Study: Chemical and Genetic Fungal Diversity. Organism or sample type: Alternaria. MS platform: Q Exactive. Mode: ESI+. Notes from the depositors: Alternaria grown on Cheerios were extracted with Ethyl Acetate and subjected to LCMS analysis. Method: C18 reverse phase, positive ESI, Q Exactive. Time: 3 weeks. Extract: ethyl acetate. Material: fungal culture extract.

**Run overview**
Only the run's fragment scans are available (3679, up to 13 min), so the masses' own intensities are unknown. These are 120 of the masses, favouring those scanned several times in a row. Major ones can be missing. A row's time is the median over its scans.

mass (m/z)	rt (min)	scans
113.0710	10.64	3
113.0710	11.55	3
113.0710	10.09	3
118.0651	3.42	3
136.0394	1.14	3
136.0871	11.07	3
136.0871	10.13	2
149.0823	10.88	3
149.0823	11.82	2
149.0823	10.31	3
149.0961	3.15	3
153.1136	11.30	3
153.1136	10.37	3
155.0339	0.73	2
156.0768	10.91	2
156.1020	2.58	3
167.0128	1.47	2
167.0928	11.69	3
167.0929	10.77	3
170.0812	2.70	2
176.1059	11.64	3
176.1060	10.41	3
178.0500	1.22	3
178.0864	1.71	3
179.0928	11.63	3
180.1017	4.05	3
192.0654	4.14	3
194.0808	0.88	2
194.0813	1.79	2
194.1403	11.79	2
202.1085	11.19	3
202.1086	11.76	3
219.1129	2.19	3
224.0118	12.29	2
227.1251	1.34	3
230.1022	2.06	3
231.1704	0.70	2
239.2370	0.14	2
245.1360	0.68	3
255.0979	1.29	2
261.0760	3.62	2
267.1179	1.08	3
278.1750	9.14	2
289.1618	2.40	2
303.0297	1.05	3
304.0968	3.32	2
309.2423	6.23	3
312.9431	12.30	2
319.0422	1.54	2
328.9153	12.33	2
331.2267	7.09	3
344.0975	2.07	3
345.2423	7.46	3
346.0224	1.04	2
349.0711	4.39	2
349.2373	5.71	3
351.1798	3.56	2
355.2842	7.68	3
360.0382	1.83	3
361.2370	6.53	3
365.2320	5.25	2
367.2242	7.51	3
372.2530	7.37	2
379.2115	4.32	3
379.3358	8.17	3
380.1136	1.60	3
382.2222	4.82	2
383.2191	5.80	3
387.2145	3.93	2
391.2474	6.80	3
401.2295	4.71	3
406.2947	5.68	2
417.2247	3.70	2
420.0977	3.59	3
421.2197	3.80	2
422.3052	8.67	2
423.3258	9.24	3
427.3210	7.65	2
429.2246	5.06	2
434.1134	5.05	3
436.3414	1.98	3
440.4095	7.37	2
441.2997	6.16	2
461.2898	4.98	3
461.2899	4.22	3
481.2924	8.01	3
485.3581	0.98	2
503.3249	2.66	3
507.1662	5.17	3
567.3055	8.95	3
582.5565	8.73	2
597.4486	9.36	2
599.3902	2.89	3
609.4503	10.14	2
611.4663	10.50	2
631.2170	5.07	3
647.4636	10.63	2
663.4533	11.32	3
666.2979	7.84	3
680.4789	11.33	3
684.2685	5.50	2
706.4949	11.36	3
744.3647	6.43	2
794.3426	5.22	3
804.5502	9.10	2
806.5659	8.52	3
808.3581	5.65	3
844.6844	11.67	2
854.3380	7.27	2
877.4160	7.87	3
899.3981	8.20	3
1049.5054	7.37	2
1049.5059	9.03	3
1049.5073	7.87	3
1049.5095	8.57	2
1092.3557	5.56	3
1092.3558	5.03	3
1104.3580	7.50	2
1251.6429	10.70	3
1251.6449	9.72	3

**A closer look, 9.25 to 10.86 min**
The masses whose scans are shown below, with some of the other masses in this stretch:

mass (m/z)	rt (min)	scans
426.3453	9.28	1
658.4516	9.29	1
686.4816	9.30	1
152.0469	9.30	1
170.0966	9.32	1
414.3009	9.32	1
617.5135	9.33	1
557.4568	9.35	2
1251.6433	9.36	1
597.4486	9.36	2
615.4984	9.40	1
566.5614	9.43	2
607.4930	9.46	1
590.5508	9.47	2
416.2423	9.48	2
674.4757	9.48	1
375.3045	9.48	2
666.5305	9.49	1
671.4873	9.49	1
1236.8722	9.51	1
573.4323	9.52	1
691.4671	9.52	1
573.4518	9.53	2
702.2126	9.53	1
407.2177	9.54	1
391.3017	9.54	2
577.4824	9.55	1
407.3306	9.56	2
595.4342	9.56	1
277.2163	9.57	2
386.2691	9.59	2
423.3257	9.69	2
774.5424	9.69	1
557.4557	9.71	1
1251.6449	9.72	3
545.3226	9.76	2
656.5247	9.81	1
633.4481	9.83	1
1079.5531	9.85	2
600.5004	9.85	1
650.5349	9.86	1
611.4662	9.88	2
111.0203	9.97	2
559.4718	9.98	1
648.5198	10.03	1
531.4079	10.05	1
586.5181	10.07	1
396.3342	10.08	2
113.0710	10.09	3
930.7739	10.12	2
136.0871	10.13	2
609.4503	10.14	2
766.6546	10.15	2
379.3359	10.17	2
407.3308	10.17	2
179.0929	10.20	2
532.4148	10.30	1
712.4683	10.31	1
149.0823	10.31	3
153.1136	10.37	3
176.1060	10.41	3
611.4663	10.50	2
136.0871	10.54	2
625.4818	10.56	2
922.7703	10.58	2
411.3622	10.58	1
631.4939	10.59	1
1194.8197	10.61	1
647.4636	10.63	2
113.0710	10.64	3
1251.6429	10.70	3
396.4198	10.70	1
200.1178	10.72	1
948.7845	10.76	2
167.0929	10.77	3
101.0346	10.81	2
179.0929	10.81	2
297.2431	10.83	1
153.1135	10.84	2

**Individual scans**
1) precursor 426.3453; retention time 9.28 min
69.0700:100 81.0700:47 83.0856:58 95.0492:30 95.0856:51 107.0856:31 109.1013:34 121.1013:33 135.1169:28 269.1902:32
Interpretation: Tentative composition C29H45O2+. The selected precursor is its M+1 isotope peak. Estimated probability 0.67.

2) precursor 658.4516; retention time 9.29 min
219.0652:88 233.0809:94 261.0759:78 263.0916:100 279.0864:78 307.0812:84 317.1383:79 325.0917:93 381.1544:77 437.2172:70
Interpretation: Tentative composition C35H64NO10+. Estimated probability 0.67.
Peaks: m/z 219.0652 C12H11O4+ | m/z 233.0809 C13H13O4+ | m/z 261.0759 C14H13O5+ | m/z 263.0916 C14H15O5+ | m/z 279.0864 C14H15O6+ | m/z 307.0812 C15H15O7+ | m/z 317.1383 C18H21O5+ | m/z 325.0917 C15H17O8+

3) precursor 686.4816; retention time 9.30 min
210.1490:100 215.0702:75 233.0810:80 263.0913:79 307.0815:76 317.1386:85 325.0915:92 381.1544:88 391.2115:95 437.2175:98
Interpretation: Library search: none. No confident formula.

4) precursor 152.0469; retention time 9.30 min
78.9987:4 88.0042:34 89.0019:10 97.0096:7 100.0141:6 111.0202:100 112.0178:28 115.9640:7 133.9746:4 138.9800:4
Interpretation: Tentative composition C6H11KNO+. Another ion of the same compound would help confirm this. Estimated probability 0.61.
Peaks: m/z 111.0202 C4H8KO+ (C2H3N lost)

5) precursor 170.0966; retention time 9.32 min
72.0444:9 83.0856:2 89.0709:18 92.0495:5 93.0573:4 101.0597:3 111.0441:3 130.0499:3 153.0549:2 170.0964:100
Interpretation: Composition C12H12N+; not identified further.

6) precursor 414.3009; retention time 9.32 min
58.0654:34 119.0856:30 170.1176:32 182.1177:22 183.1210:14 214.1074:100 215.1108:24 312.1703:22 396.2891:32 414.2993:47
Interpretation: Likely formula C26H39NO3 ([M+H]+, ion C26H40NO3+). Estimated probability 0.97.
Peaks: m/z 58.0654 C3H8N+ | m/z 119.0856 C9H11+ | m/z 170.1176 C9H16NO2+ | m/z 182.1177 C10H16NO2+ | m/z 396.2891 C26H38NO2+ (H2O lost) | m/z 414.2993 precursor
Chance of each structure for C26H39NO3 [M+H]+: CC=C(C)C1C=CC2CC(C)CC(C)C2C1C(O)=C1C(=O)C(C(C)CC)N(C)C1=O: 0.08 | Trichobotrysin E, CC=C(C)C1C(C)=CC2CCCC(C)C2C1C(O)=C1C(=O)C(C(C)CC)N(C)C1=O: 0.08 | other: 0.84

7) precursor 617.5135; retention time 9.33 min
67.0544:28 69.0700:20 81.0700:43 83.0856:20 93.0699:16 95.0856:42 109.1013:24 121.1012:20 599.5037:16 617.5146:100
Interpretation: Tentative composition C39H69O5+. Estimated probability 0.70.
Peaks: m/z 67.0544 C5H7+ | m/z 69.0700 C5H9+ | m/z 81.0700 C6H9+ | m/z 83.0856 C6H11+ | m/z 93.0699 C7H9+ | m/z 95.0856 C7H11+ | m/z 109.1013 C8H13+ | m/z 121.1012 C9H13+ | m/z 599.5037 C39H67O4+ (H2O lost) | m/z 617.5146 precursor

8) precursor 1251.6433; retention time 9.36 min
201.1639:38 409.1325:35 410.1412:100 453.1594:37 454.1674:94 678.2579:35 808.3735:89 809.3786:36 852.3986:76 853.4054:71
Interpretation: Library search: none. No confident formula.

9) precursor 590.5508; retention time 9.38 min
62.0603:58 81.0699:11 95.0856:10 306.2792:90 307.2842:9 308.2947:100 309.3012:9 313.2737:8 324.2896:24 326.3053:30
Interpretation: Likely formula C38H71NO3 ([M+H]+, ion C38H72NO3+). Estimated probability 0.85.
Peaks: m/z 62.0603 C2H8NO+ | m/z 81.0699 C6H9+ | m/z 95.0856 C7H11+ | m/z 306.2792 C20H36NO+ | m/z 308.2947 C20H38NO+ | m/z 313.2737 C19H37O3+ | m/z 324.2896 C20H38NO2+ | m/z 326.3053 C20H40NO2+

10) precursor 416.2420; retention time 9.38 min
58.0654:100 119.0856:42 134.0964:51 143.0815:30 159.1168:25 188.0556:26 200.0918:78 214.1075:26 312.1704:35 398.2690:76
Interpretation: Likely formula C24H33NO5 ([M+H]+, ion C24H34NO5+). A better scan would help confirm this. Estimated probability 0.82.
Peaks: m/z 58.0654 C3H8N+ | m/z 119.0856 C9H11+ | m/z 134.0964 C9H12N+ | m/z 159.1168 C12H15+ | m/z 188.0556 C7H10NO5+ | m/z 200.0918 C9H14NO4+ | m/z 214.1075 C10H16NO4+

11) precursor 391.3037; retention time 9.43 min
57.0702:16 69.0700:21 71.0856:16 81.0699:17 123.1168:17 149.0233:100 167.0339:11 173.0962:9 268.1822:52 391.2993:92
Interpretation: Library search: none. No confident formula. By mass alone: 123.1168 C9H15+, 81.0699 C6H9+, 71.0856 C5H11+, 69.0700 C5H9+, 57.0702 C4H9+.

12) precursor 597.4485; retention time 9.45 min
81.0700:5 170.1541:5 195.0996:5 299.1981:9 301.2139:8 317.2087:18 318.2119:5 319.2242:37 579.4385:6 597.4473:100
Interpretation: Likely formula C36H62O5 ([M+Na]+, ion C36H62NaO5+). Estimated probability 0.81.
Peaks: m/z 81.0700 C6H9+ | m/z 195.0996 C9H16NaO3+ | m/z 299.1981 C18H28NaO2+ | m/z 301.2139 C18H30NaO2+ | m/z 317.2087 C18H30NaO3+ | m/z 319.2242 C18H32NaO3+ | m/z 579.4385 C36H60NaO4+ (H2O lost) | m/z 597.4473 precursor

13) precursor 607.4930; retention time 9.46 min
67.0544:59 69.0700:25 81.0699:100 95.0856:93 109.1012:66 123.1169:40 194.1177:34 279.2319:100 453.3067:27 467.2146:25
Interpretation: Tentative composition C37H67O6+.
Peaks: m/z 67.0544 C5H7+ | m/z 69.0700 C5H9+ | m/z 81.0699 C6H9+ | m/z 95.0856 C7H11+ | m/z 109.1012 C8H13+ | m/z 123.1169 C9H15+ | m/z 279.2319 C18H31O2+

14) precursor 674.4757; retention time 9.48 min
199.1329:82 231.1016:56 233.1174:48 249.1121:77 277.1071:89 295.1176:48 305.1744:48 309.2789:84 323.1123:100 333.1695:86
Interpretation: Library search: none. Tentative formulas, best first: C36H69NO8P+, score 0.78. If right, neutral C36H68NO8P, [M+H]+. If C36H69NO8P+: peaks explained: 333.1695 C19H25O5+, 309.2789 C20H37O2+, 305.1744 C18H25O4+, 277.1071 C15H17O5+, 249.1121 C14H17O4+, 233.1174 C14H17O3+, 231.1016 C14H15O3+, 199.1329 C11H19O3+.

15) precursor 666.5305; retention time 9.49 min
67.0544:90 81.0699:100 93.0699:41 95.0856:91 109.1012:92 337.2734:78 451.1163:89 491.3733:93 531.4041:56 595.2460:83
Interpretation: Tentative composition C39H72NO7+. Another ion of the same compound would help confirm this. Estimated probability 0.57.
Peaks: m/z 67.0544 C5H7+ | m/z 81.0699 C6H9+ | m/z 93.0699 C7H9+ | m/z 95.0856 C7H11+ | m/z 109.1012 C8H13+ | m/z 337.2734 C21H37O3+ | m/z 491.3733 C30H51O5+

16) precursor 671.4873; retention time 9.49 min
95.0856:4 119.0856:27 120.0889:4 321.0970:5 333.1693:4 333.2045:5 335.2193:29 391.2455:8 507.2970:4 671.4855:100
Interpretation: Tentative composition C39H68NaO7+. A better scan would help confirm this. Estimated probability 0.72.
Peaks: m/z 95.0856 C7H11+ | m/z 119.0856 C9H11+ | m/z 333.1693 C19H25O5+ | m/z 333.2045 C18H30NaO4+ | m/z 335.2193 C18H32NaO4+ | m/z 391.2455 C21H36NaO5+ | m/z 671.4855 precursor

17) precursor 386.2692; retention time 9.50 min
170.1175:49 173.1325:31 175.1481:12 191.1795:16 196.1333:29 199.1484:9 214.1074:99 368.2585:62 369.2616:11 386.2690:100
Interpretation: Likely formula C24H35NO3 ([M+H]+, ion C24H36NO3+). Estimated probability 0.92.
Peaks: m/z 170.1175 C9H16NO2+ | m/z 173.1325 C13H17+ | m/z 175.1481 C13H19+ | m/z 191.1795 C14H23+ | m/z 196.1333 C11H18NO2+ | m/z 199.1484 C15H19+ | m/z 368.2585 C24H34NO2+ (H2O lost) | m/z 386.2690 precursor

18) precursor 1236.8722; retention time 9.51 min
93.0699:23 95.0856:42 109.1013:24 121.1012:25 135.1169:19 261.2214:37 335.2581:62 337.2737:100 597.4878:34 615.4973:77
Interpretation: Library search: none. No confident formula. By mass alone: 135.1169 C10H15+, 121.1012 C9H13+, 109.1013 C8H13+, 95.0856 C7H11+, 93.0699 C7H9+.

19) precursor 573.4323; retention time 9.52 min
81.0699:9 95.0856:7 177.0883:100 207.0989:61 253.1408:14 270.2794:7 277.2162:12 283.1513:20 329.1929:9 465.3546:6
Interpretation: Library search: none. No confident formula. By mass alone: 95.0856 C7H11+, 81.0699 C6H9+.

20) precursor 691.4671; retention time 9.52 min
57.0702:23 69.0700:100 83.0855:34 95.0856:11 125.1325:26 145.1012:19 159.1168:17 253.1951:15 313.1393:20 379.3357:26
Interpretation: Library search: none. Tentative formulas, best first: C42H63N2O6+, score 0.18. By mass alone: 159.1168 C12H15+, 145.1012 C11H13+, 125.1325 C9H17+, 95.0856 C7H11+, 83.0855 C6H11+, 69.0700 C5H9+, 57.0702 C4H9+.

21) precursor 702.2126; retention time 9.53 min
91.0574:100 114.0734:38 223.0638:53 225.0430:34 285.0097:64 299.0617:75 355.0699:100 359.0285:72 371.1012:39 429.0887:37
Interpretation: Reads as siloxane background ion. Estimated probability 0.95.

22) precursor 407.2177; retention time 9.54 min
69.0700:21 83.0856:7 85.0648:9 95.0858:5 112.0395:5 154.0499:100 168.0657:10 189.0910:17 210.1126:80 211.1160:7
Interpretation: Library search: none. Tentative formulas, best first: C21H31N2O6+, score 0.67. If C21H31N2O6+: assigned product ions: 210.1126 C11H16NO3+, 189.0910 C12H13O2+, 168.0657 C8H10NO3+, 154.0499 C7H8NO3+, 112.0395 C5H6NO2+, 95.0858 C7H11+, 85.0648 C5H9O+, 83.0856 C6H11+, 69.0700 C5H9+.

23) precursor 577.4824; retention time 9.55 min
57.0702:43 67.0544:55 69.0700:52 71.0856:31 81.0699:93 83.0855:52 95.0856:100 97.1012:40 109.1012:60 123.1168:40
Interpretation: Tentative composition C36H65O5+.
Peaks: m/z 57.0702 C4H9+ | m/z 67.0544 C5H7+ | m/z 69.0700 C5H9+ | m/z 71.0856 C5H11+ | m/z 81.0699 C6H9+ | m/z 83.0855 C6H11+ | m/z 95.0856 C7H11+ | m/z 97.1012 C7H13+ | m/z 109.1012 C8H13+ | m/z 123.1168 C9H15+

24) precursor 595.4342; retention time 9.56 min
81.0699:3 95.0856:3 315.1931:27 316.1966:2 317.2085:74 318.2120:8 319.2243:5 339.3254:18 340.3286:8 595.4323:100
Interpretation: Tentative composition C36H60NaO5+. Estimated probability 0.64.
Peaks: m/z 81.0699 C6H9+ | m/z 95.0856 C7H11+ | m/z 315.1931 C18H28NaO3+ | m/z 317.2085 C18H30NaO3+ | m/z 319.2243 C18H32NaO3+ | m/z 339.3254 C22H43O2+ | m/z 595.4323 precursor

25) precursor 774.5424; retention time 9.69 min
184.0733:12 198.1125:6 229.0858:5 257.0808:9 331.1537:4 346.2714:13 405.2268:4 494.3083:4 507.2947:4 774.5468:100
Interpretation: The ion is best explained as C45H77NO7P+.
Peaks: m/z 184.0733 C5H15NO4P+ | m/z 198.1125 C10H16NO3+ | m/z 229.0858 C14H13O3+ | m/z 257.0808 C15H13O4+ | m/z 774.5468 precursor

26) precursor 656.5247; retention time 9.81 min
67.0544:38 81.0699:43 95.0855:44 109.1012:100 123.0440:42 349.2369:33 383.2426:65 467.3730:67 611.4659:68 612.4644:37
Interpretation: Tentative composition C41H70NO5+. Another ion of the same compound would help confirm this. Estimated probability 0.81.
Peaks: m/z 67.0544 C5H7+ | m/z 81.0699 C6H9+ | m/z 95.0855 C7H11+ | m/z 109.1012 C8H13+ | m/z 123.0440 C7H7O2+ | m/z 349.2369 C21H33O4+ | m/z 467.3730 C28H51O5+ | m/z 611.4659 C39H63O5+ (C2H7N lost) | m/z 612.4644 C38H62NO5+ (C3H8 lost)

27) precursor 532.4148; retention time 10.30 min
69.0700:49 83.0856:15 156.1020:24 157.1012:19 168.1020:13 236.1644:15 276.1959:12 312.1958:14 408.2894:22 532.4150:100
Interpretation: Formula only (level 4): ion C36H54NO2+; adduct uncertain.
Peaks: m/z 69.0700 C5H9+ | m/z 83.0856 C6H11+ | m/z 156.1020 C8H14NO2+ | m/z 157.1012 C12H13+ | m/z 168.1020 C9H14NO2+ | m/z 236.1644 C14H22NO2+ | m/z 276.1959 C17H26NO2+ | m/z 312.1958 C20H26NO2+ | m/z 408.2894 C27H38NO2+ | m/z 532.4150 precursor

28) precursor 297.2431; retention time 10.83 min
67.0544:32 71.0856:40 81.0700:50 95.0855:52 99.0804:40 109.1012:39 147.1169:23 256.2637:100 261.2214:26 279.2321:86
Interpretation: Composition C18H33O3+; not identified further. Estimated probability 1.00.
Peaks: m/z 67.0544 C5H7+ | m/z 71.0856 C5H11+ | m/z 81.0700 C6H9+ | m/z 95.0855 C7H11+ | m/z 99.0804 C6H11O+ | m/z 109.1012 C8H13+ | m/z 147.1169 C11H15+ | m/z 261.2214 C18H29O+ (2 H2O lost) | m/z 279.2321 C18H31O2+ (H2O lost)

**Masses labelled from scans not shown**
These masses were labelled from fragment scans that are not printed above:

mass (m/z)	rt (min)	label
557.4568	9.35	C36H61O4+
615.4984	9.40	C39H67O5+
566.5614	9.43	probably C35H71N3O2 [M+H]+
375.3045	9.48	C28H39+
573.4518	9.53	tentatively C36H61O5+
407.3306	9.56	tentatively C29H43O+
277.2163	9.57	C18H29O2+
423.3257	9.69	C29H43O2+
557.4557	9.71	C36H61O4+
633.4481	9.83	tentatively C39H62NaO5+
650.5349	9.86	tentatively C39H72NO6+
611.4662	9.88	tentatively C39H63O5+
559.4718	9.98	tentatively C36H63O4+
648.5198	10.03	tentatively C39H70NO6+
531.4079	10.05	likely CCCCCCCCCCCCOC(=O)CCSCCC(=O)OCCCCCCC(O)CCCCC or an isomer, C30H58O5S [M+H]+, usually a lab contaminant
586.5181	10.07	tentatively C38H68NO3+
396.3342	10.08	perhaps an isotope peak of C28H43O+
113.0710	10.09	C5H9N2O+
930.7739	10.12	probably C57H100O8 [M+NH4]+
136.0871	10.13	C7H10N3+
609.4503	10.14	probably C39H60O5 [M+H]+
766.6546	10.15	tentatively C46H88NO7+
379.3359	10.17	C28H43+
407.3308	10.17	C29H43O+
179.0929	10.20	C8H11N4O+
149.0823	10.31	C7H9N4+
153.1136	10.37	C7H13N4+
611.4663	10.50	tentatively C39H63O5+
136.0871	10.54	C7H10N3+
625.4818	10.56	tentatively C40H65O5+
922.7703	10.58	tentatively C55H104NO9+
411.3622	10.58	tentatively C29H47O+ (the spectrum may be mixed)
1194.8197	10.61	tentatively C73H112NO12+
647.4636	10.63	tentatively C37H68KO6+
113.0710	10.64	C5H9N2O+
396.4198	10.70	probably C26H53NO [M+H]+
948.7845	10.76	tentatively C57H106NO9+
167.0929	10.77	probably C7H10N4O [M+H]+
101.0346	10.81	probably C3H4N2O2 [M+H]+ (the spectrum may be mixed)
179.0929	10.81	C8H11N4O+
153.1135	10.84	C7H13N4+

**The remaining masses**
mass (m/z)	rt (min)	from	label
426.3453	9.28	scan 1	perhaps an isotope peak of C29H45O2+
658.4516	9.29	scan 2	tentatively C35H64NO10+
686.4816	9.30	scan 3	unassigned
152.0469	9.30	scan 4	tentatively C6H11KNO+
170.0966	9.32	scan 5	probably C12H12N+
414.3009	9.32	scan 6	probably C26H39NO3 [M+H]+
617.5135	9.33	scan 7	tentatively C39H69O5+
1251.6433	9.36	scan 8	unassigned
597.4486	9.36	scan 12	probably C36H62O5 [M+Na]+
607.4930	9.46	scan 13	tentatively C37H67O6+
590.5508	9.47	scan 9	probably C38H71NO3 [M+H]+
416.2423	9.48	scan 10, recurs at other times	probably C24H33NO5 [M+H]+ (perhaps background, or a peak's tail)
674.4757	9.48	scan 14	unassigned
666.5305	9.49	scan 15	tentatively C39H72NO7+
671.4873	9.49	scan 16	tentatively C39H68NaO7+
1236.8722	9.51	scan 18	unassigned
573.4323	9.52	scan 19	unassigned
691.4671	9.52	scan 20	unassigned
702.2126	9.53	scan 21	probably a siloxane background ion
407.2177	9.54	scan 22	unassigned
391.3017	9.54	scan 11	unassigned
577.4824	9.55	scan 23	tentatively C36H65O5+
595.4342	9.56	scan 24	tentatively C36H60NaO5+
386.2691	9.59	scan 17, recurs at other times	probably C24H35NO3 [M+H]+ (perhaps background, or a peak's tail)
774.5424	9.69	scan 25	C45H77NO7P+
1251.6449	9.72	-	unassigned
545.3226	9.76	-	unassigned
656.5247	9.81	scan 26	tentatively C41H70NO5+
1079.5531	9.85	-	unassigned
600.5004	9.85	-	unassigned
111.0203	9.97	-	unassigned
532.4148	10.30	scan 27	C36H54NO2+
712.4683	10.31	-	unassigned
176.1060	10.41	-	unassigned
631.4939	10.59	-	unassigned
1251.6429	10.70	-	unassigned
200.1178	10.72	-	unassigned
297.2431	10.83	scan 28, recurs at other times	C18H33O3+ (perhaps background, or a peak's tail)